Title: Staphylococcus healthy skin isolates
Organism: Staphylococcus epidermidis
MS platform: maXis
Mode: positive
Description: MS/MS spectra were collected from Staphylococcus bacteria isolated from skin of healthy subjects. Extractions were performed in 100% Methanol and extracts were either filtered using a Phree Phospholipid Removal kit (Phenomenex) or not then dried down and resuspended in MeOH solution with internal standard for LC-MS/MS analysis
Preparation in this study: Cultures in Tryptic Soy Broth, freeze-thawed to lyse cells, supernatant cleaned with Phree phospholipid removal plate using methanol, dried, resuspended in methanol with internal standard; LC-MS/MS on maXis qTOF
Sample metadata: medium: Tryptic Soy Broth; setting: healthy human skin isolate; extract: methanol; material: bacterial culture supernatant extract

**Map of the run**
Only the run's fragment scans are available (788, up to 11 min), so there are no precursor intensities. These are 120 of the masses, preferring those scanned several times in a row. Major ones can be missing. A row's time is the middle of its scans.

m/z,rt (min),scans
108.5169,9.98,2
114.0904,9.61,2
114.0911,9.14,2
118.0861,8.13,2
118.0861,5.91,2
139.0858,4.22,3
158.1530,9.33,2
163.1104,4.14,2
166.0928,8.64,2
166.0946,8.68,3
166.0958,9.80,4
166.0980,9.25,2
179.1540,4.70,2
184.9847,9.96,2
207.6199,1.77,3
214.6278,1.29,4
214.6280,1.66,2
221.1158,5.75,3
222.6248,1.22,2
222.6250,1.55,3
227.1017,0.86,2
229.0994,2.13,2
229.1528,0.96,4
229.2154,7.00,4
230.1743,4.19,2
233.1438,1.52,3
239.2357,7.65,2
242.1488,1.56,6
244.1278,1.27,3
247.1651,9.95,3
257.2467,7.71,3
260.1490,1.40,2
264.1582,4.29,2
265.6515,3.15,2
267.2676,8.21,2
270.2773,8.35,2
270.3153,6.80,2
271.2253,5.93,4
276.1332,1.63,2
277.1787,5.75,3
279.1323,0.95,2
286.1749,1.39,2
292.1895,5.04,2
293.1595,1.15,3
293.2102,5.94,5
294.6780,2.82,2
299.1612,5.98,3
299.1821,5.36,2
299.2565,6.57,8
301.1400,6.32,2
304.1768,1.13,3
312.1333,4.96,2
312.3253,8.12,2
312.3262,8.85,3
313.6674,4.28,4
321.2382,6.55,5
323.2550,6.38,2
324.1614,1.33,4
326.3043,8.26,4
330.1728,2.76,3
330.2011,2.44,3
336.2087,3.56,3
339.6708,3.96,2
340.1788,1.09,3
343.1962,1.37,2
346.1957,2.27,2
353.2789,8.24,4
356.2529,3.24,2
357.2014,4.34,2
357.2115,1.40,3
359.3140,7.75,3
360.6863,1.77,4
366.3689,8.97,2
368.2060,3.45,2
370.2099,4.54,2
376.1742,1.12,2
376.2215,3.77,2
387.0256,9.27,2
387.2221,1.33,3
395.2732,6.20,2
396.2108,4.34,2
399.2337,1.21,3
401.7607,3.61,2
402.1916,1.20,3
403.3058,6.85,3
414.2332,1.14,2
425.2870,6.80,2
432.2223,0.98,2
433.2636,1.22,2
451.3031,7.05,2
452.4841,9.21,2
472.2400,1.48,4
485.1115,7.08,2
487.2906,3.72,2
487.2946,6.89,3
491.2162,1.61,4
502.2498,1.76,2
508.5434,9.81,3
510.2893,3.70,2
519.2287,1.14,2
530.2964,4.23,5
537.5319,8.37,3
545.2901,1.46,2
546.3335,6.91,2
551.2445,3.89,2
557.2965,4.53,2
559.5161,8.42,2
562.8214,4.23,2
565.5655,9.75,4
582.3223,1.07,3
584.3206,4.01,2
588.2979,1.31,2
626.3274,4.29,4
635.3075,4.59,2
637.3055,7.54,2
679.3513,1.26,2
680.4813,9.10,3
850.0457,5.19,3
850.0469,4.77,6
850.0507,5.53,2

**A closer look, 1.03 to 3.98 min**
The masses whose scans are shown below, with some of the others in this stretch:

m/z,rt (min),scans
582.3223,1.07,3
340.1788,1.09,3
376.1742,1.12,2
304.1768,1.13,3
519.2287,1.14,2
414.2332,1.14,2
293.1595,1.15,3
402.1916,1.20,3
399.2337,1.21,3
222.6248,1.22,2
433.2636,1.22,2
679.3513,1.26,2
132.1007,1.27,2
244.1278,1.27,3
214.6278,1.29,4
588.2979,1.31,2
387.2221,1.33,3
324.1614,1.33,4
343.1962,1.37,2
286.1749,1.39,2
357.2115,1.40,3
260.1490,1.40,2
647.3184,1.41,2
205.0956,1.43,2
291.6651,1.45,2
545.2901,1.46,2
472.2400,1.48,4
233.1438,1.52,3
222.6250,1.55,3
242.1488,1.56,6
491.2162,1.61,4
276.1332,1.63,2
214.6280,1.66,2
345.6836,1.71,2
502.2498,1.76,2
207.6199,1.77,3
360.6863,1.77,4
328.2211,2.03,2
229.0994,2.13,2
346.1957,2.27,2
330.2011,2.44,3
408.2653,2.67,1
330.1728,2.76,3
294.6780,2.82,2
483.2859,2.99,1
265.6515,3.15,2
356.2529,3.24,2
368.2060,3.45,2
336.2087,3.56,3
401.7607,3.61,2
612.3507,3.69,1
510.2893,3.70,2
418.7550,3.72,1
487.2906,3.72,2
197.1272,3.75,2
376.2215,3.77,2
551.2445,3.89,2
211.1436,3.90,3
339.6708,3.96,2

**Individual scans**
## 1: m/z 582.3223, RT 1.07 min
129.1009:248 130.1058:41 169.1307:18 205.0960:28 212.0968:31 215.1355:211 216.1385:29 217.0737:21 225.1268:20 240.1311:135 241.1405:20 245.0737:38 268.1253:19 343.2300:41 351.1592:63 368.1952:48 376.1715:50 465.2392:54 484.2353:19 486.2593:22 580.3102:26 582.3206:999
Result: C26H44N7O8+; most likely C26H43N7O8 as [M+H]+. No structure assigned. Estimated probability 0.92.
Possible structures for C26H43N7O8 [M+H]+ (probability):
- CC(C)C(NC(=O)C1CCCN1C(=O)C(CCCCN)NC(=O)C(CCC(N)=O)NC(=O)C1CCC(=O)N1)C(=O)O (in silico) (0.17)
- not listed (0.83)
Annotated peaks:
- 582.3206 precursor
- 486.2593 C21H36N5O8+ (loss of C5H8N2)
- 465.2392 C22H33N4O7+
- 368.1952 C16H26N5O5+
- 351.1592 C11H23N6O7+
- 268.1253 C7H18N5O6+
- 225.1268 C16H17O+
- 205.0960 C11H13N2O2+
- 129.1009 C6H13N2O+

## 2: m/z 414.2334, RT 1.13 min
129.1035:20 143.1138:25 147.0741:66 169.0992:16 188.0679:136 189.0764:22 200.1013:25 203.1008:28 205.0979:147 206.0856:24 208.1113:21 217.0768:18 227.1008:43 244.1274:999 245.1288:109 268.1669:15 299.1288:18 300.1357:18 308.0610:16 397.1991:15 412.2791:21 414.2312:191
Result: C18H32N5O6+; most likely C18H31N5O6 as [M+H]+. No structure assigned. Estimated probability 0.96. Likely class: Polypeptides.
Possible structures for C18H31N5O6 [M+H]+ (probability):
- CC(N)C(=O)NC(C(=O)N1CCCC1C(=O)NC(CCC(N)=O)C(=O)O)C(C)C (in silico) (0.06)
- CCC(C)C(NC(=O)CN)C(=O)N1CCCC1C(=O)NC(CCC(N)=O)C(=O)O (in silico) (0.06)
- CC(C)CC(NC(=O)CN)C(=O)N1CCCC1C(=O)NC(CCC(N)=O)C(=O)O (in silico) (0.04)
- not listed (0.84)
Annotated peaks:
- 414.2312 precursor
- 205.0979 C11H13N2O2+

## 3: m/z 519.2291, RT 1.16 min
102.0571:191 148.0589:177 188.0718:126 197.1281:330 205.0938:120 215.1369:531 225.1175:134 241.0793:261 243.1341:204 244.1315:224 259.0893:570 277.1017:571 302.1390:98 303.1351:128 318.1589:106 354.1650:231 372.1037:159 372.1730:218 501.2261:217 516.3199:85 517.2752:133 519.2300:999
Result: C21H35N4O11+; most likely C21H34N4O11 as [M+H]+. No structure assigned. Estimated probability 0.95.
Annotated peaks:
- 519.2300 precursor
- 354.1650 C16H24N3O6+
- 243.1341 C11H19N2O4+
- 225.1175 C6H17N4O5+
- 215.1369 C10H19N2O3+
- 205.0938 C6H13N4O4+
- 197.1281 C10H17N2O2+
- 188.0718 C11H10NO2+

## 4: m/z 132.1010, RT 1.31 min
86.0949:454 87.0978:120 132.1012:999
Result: C6H14NO2+; most likely C6H13NO2 as [M+H]+. No structure assigned. Estimated probability 0.94. Likely class: Carboxylic acids and derivatives.
Possible structures for C6H13NO2 [M+H]+ (probability):
- Leucine, CC(C)CC(N)C(=O)O (0.29)
- Isoleucine, CCC(C)C(N)C(=O)O (0.07)
- not listed (0.64)
Annotated peaks:
- 132.1012 precursor
- 86.0949 C5H12N+ (loss of CH2O2)

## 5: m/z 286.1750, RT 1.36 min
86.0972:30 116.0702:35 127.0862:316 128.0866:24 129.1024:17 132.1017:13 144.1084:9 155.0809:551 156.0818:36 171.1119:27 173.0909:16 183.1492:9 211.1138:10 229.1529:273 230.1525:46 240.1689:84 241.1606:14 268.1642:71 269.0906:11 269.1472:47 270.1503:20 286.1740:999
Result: C13H24N3O4+; most likely C13H23N3O4 as [M+H]+. No structure assigned. Estimated probability 0.76.
Possible structures for C13H23N3O4 [M+H]+ (probability):
- Gly-Pro-Leu, CC(C)CC(NC(=O)C1CCCN1C(=O)CN)C(=O)O (0.09)
- Gly-Pro-Ile, CCC(C)C(NC(=O)C1CCCN1C(=O)CN)C(=O)O (0.04)
- not listed (0.87)
Annotated peaks:
- 286.1740 precursor
- 269.1472 C13H21N2O4+ (loss of NH3)
- 268.1642 C13H22N3O3+ (loss of H2O)
- 240.1689 C12H22N3O2+ (loss of CH2O2)
- 229.1529 C11H21N2O3+ (loss of C2H3NO)
- 171.1119 C8H15N2O2+
- 155.0809 C7H11N2O2+
- 127.0862 C6H11N2O+
- 116.0702 C5H10NO2+
- 86.0972 C5H12N+

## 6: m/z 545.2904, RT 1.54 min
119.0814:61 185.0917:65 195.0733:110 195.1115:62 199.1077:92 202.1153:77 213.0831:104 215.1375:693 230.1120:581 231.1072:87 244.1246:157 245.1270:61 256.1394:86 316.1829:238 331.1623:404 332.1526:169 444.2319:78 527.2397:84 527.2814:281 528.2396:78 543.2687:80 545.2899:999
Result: C23H41N6O9+; most likely C23H40N6O9 as [M+H]+. No structure assigned. Estimated probability 0.92.
Annotated peaks:
- 545.2899 precursor
- 527.2814 C23H39N6O8+ (loss of H2O)
- 444.2319 C20H34N3O8+
- 331.1623 C13H23N4O6+
- 244.1246 C5H18N5O6+
- 231.1072 C8H15N4O4+
- 230.1120 C9H16N3O4+
- 215.1375 C10H19N2O3+
- 213.0831 C4H13N4O6+
- 199.1077 C9H15N2O3+
- 195.1115 C10H15N2O2+
- 195.0733 C4H11N4O5+
- 185.0917 C8H13N2O3+
- 119.0814 C4H11N2O2+

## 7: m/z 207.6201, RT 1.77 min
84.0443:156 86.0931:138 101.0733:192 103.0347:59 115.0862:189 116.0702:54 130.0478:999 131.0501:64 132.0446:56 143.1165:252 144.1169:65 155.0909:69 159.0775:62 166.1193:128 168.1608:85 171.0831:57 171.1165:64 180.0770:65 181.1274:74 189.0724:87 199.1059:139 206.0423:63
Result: No confident formula. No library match.

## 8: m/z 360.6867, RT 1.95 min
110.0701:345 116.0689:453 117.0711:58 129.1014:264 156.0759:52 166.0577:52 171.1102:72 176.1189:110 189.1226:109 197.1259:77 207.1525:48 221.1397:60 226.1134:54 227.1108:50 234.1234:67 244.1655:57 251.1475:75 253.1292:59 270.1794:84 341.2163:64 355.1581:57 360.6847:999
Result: By mass alone: 116.0689 C5H10NO2+. No confident formula. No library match.

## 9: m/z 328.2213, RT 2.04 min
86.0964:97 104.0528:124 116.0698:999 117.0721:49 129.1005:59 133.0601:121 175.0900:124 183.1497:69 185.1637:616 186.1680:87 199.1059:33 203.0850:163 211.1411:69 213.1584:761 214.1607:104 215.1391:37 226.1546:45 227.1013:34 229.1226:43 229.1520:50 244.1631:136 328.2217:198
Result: Tentatively Ile-Val-Pro, CCC(C)C(N)C(=O)NC(C(=O)N1CCCC1C(=O)O)C(C)C or a related isomer (C16H29N3O4, [M+H]+). Estimated probability 0.51.
Possible structures for C16H29N3O4 [M+H]+ (probability):
- Ile-Val-Pro, CCC(C)C(N)C(=O)NC(C(=O)N1CCCC1C(=O)O)C(C)C (0.07)
- Val-Leu-Pro, CC(C)CC(NC(=O)C(N)C(C)C)C(=O)N1CCCC1C(=O)O (0.06)
- Leu-Val-Pro, CC(C)CC(N)C(=O)NC(C(=O)N1CCCC1C(=O)O)C(C)C (0.06)
- Val-Ile-Pro, CCC(C)C(NC(=O)C(N)C(C)C)C(=O)N1CCCC1C(=O)O (0.06)
- not listed (0.75)
Annotated peaks:
- 328.2217 precursor
- 244.1631 C11H22N3O3+ (loss of C5H8O)
- 229.1520 C11H21N2O3+ (loss of C5H9NO)
- 226.1546 C11H20N3O2+
- 213.1584 C11H21N2O2+
- 185.1637 C10H21N2O+
- 183.1497 C10H19N2O+
- 133.0601 C4H9N2O3+
- 129.1005 C6H13N2O+
- 116.0698 C5H10NO2+
- 86.0964 C5H12N+

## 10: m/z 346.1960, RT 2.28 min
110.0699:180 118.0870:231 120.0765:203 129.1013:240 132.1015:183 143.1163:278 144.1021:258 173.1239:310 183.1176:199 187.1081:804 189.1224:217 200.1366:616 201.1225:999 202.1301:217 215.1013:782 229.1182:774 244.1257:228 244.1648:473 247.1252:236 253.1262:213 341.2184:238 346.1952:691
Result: Ion formula probably C15H28N3O6+. A better scan would help confirm this. Estimated probability 0.82.
Possible structures for C15H27N3O6 [M+H]+ (probability):
- Leu-Asp-Val, CC(C)CC(N)C(=O)NC(CC(=O)O)C(=O)NC(C(=O)O)C(C)C (0.14)
- Val-Asp-Leu, CC(C)CC(NC(=O)C(CC(=O)O)NC(=O)C(N)C(C)C)C(=O)O (0.09)
- Val-Asp-Ile, CCC(C)C(NC(=O)C(CC(=O)O)NC(=O)C(N)C(C)C)C(=O)O (0.06)
- not listed (0.71)
Annotated peaks:
- 346.1952 precursor
- 244.1648 C11H22N3O3+
- 229.1182 C10H17N2O4+
- 215.1013 C9H15N2O4+
- 201.1225 C9H17N2O3+
- 189.1224 C8H17N2O3+
- 187.1081 C8H15N2O3+
- 183.1176 C14H15+
- 144.1021 C7H14NO2+
- 143.1163 C7H15N2O+
- 132.1015 C6H14NO2+
- 129.1013 C6H13N2O+
- 120.0765 C3H10N3O2+
- 118.0870 C5H12NO2+
- 110.0699 C5H8N3+

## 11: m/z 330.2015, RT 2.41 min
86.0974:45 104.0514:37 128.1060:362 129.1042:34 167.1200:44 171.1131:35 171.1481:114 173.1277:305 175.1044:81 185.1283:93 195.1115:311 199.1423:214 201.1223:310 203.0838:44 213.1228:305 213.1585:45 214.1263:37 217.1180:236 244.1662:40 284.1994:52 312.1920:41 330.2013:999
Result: Ion formula probably C15H28N3O5+. Estimated probability 0.62.
Annotated peaks:
- 330.2013 precursor
- 312.1920 C15H26N3O4+ (loss of H2O)
- 284.1994 C14H26N3O3+ (loss of CH2O2)
- 244.1662 C11H22N3O3+ (loss of C4H6O2)
- 217.1180 C9H17N2O4+
- 213.1585 C11H21N2O2+
- 213.1228 C10H17N2O3+
- 201.1223 C9H17N2O3+
- 199.1423 C10H19N2O2+
- 195.1115 C10H15N2O2+
- 185.1283 C9H17N2O2+
- 173.1277 C8H17N2O2+
- 171.1481 C9H19N2O+
- 171.1131 C8H15N2O2+
- 128.1060 C7H14NO+
- 86.0974 C5H12N+

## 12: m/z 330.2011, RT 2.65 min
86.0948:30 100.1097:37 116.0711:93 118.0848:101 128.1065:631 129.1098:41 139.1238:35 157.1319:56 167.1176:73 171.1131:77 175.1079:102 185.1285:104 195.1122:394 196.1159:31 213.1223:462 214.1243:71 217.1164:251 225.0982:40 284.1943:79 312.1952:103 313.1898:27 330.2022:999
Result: Ion formula probably C15H28N3O5+. Estimated probability 0.77.
Annotated peaks:
- 330.2022 precursor
- 284.1943 C14H26N3O3+ (loss of CH2O2)
- 217.1164 C9H17N2O4+
- 213.1223 C10H17N2O3+
- 195.1122 C10H15N2O2+
- 185.1285 C9H17N2O2+
- 175.1079 C7H15N2O3+
- 171.1131 C8H15N2O2+
- 167.1176 C9H15N2O+
- 157.1319 C8H17N2O+
- 139.1238 C8H15N2+
- 128.1065 C7H14NO+
- 118.0848 C5H12NO2+
- 116.0711 C5H10NO2+
- 86.0948 C5H12N+

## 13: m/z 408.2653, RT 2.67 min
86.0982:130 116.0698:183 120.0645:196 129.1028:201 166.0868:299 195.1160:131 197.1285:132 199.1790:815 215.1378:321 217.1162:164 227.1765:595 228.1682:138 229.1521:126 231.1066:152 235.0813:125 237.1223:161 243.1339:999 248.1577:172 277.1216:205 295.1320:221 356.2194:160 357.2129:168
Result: By mass alone: 120.0645 C4H10NO3+, 116.0698 C5H10NO2+, 86.0982 C5H12N+. No confident formula. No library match.

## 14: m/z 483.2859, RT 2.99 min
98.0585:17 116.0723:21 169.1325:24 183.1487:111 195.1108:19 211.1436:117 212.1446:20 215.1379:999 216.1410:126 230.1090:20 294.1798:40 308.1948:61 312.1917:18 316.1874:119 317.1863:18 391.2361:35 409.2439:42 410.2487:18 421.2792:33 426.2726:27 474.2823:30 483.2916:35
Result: Candidate ion formulas, none certain: C28H39N2O5+, score 0.09. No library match.

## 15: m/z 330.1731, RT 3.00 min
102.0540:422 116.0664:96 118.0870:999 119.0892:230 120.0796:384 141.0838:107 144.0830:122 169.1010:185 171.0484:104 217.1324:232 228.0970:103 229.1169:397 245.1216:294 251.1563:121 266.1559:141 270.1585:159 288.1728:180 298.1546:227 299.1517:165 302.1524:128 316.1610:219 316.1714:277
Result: Precursor loses CH2O2 + H2O to 266.1559. By mass alone: 118.0870 C5H12NO2+, 102.0540 C4H8NO2+. No confident formula. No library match.

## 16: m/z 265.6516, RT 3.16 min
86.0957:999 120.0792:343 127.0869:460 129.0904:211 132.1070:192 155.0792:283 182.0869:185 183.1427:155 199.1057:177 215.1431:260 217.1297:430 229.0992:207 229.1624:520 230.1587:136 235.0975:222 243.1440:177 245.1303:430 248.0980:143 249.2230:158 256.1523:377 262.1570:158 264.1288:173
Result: No confident formula. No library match.

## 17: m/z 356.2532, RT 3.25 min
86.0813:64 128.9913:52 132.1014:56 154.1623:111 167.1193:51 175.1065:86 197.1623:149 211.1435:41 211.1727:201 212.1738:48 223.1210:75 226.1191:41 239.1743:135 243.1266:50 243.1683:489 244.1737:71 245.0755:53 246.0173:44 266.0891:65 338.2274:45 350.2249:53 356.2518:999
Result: C18H34N3O4+; most likely C18H33N3O4 as [M+H]+. No structure assigned. A better scan would help confirm this. Estimated probability 0.75.
Annotated peaks:
- 356.2518 precursor
- 243.1683 C12H23N2O3+
- 239.1743 C13H23N2O2+
- 226.1191 C10H16N3O3+
- 211.1435 C11H19N2O2+
- 197.1623 C11H21N2O+
- 175.1065 C7H15N2O3+
- 167.1193 C9H15N2O+
- 132.1014 C6H14NO2+
- 128.9913 C3HN2O4+

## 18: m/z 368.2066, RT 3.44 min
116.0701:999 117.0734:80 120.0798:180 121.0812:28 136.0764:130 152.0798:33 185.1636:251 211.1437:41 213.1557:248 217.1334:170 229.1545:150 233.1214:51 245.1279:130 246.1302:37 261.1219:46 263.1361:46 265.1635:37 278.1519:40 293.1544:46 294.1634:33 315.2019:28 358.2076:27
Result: By mass alone: 116.0701 C5H10NO2+. No confident formula. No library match.

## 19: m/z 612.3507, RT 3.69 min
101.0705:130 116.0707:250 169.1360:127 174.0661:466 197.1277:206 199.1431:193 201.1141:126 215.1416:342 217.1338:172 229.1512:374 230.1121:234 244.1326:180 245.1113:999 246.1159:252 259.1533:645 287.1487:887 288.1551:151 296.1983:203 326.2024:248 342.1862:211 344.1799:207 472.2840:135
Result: By mass alone: 116.0707 C5H10NO2+, 101.0705 C4H9N2O+. No confident formula. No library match.

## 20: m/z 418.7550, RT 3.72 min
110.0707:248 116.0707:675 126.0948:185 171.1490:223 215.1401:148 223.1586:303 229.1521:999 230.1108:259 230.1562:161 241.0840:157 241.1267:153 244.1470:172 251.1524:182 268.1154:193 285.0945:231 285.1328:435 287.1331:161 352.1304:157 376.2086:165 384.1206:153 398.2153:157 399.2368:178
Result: By mass alone: 116.0707 C5H10NO2+. No confident formula. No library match.

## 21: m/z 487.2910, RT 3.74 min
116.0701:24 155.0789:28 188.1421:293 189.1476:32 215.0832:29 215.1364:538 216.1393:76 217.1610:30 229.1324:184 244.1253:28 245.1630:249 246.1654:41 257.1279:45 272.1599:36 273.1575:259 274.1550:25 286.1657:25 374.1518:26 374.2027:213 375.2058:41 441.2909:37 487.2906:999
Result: C26H39N4O5+; most likely C26H38N4O5 as [M+H]+. No structure assigned. Estimated probability 0.74.
Annotated peaks:
- 487.2906 precursor
- 374.2027 C20H28N3O4+
- 286.1657 C14H24NO5+
- 274.1550 C15H20N3O2+
- 272.1599 C12H22N3O4+
- 257.1279 C15H17N2O2+
- 229.1324 C14H17N2O+
- 215.1364 C10H19N2O3+
- 188.1421 C13H18N+
- 116.0701 C5H10NO2+

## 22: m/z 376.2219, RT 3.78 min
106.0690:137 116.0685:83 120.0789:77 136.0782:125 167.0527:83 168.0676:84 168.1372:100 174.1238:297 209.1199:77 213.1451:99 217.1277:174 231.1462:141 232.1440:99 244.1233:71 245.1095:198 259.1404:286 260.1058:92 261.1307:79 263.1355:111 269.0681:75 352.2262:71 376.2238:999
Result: Ion formula probably C20H30N3O4+. A better scan would help confirm this. Estimated probability 0.86.
Annotated peaks:
- 376.2238 precursor
- 245.1095 C17H13N2+
- 232.1440 C13H18N3O+
- 174.1238 C7H16N3O2+
- 168.1372 C10H18NO+
- 120.0789 C8H10N+

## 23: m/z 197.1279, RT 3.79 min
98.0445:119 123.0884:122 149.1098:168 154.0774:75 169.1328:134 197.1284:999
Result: Ion formula probably C10H17N2O2+. A better scan would help confirm this.

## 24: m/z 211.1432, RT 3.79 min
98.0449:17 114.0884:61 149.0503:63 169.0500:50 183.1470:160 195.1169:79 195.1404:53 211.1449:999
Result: Tentatively Cyclo(proline-leucine), CC(C)CC1NC(=O)C2CCCN2C1=O or a related isomer (C11H18N2O2, [M+H]+).

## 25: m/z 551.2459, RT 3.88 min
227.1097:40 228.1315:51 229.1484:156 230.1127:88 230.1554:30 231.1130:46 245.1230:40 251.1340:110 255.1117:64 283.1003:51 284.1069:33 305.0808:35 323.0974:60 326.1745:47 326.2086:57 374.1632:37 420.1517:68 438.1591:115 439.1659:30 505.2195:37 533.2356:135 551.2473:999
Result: Precursor loses H2O to 533.2356. No confident formula. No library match.

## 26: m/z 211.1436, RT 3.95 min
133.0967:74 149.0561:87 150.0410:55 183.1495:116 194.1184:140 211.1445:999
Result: C11H19N2O2+; most likely C11H18N2O2 as [M+H]+. No structure assigned. Estimated probability 0.74.
Annotated peaks:
- 211.1445 precursor
- 194.1184 C11H16NO2+ (loss of NH3)
- 183.1495 C10H19N2O+ (loss of CO)
- 133.0967 C5H13N2O2+ (loss of C6H6)

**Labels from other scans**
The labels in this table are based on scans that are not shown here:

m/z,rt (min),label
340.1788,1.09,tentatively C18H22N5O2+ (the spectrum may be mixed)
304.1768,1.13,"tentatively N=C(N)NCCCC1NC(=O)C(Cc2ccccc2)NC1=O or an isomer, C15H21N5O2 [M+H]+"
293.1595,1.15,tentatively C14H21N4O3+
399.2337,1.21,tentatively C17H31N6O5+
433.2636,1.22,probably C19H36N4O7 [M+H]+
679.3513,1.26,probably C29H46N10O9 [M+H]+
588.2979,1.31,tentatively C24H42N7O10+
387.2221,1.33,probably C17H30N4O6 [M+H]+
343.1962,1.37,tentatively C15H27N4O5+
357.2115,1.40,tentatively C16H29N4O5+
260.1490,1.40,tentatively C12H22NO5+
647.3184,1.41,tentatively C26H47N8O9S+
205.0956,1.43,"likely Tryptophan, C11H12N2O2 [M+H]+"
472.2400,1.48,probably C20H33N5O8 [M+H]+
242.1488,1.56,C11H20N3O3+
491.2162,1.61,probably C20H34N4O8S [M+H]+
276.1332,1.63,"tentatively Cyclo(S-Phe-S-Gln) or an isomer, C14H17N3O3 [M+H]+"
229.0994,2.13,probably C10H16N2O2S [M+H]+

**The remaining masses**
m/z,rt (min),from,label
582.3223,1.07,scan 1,probably C26H43N7O8 [M+H]+
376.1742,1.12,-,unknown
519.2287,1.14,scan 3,probably C21H34N4O11 [M+H]+
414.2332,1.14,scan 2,probably C18H31N5O6 [M+H]+
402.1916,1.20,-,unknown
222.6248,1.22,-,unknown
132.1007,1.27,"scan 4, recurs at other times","probably C6H13NO2 [M+H]+ (perhaps background, or a peak's tail)"
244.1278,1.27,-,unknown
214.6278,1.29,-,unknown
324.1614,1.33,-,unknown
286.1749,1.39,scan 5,probably C13H23N3O4 [M+H]+
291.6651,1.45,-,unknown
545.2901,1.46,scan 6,probably C23H40N6O9 [M+H]+
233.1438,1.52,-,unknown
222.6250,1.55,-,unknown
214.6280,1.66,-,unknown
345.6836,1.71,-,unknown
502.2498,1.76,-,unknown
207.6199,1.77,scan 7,unknown
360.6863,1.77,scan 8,unknown
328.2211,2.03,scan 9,"tentatively Ile-Val-Pro or an isomer, C16H29N3O4 [M+H]+"
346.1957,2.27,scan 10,tentatively C15H28N3O6+
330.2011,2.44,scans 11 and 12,tentatively C15H28N3O5+
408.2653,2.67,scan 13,unknown
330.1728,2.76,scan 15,unknown
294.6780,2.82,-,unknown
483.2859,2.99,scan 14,unknown
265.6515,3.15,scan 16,unknown
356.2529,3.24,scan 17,probably C18H33N3O4 [M+H]+
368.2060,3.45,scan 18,unknown
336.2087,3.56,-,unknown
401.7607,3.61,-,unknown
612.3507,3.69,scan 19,unknown
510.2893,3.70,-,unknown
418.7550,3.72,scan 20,unknown
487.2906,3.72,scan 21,probably C26H38N4O5 [M+H]+
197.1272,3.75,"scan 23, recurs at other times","tentatively C10H17N2O2+ (perhaps background, or a peak's tail)"
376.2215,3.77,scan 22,tentatively C20H30N3O4+
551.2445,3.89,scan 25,unknown
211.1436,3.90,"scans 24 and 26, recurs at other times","tentatively Cyclo(proline-leucine) or an isomer, C11H18N2O2 [M+H]+ (perhaps background, or a peak's tail)"
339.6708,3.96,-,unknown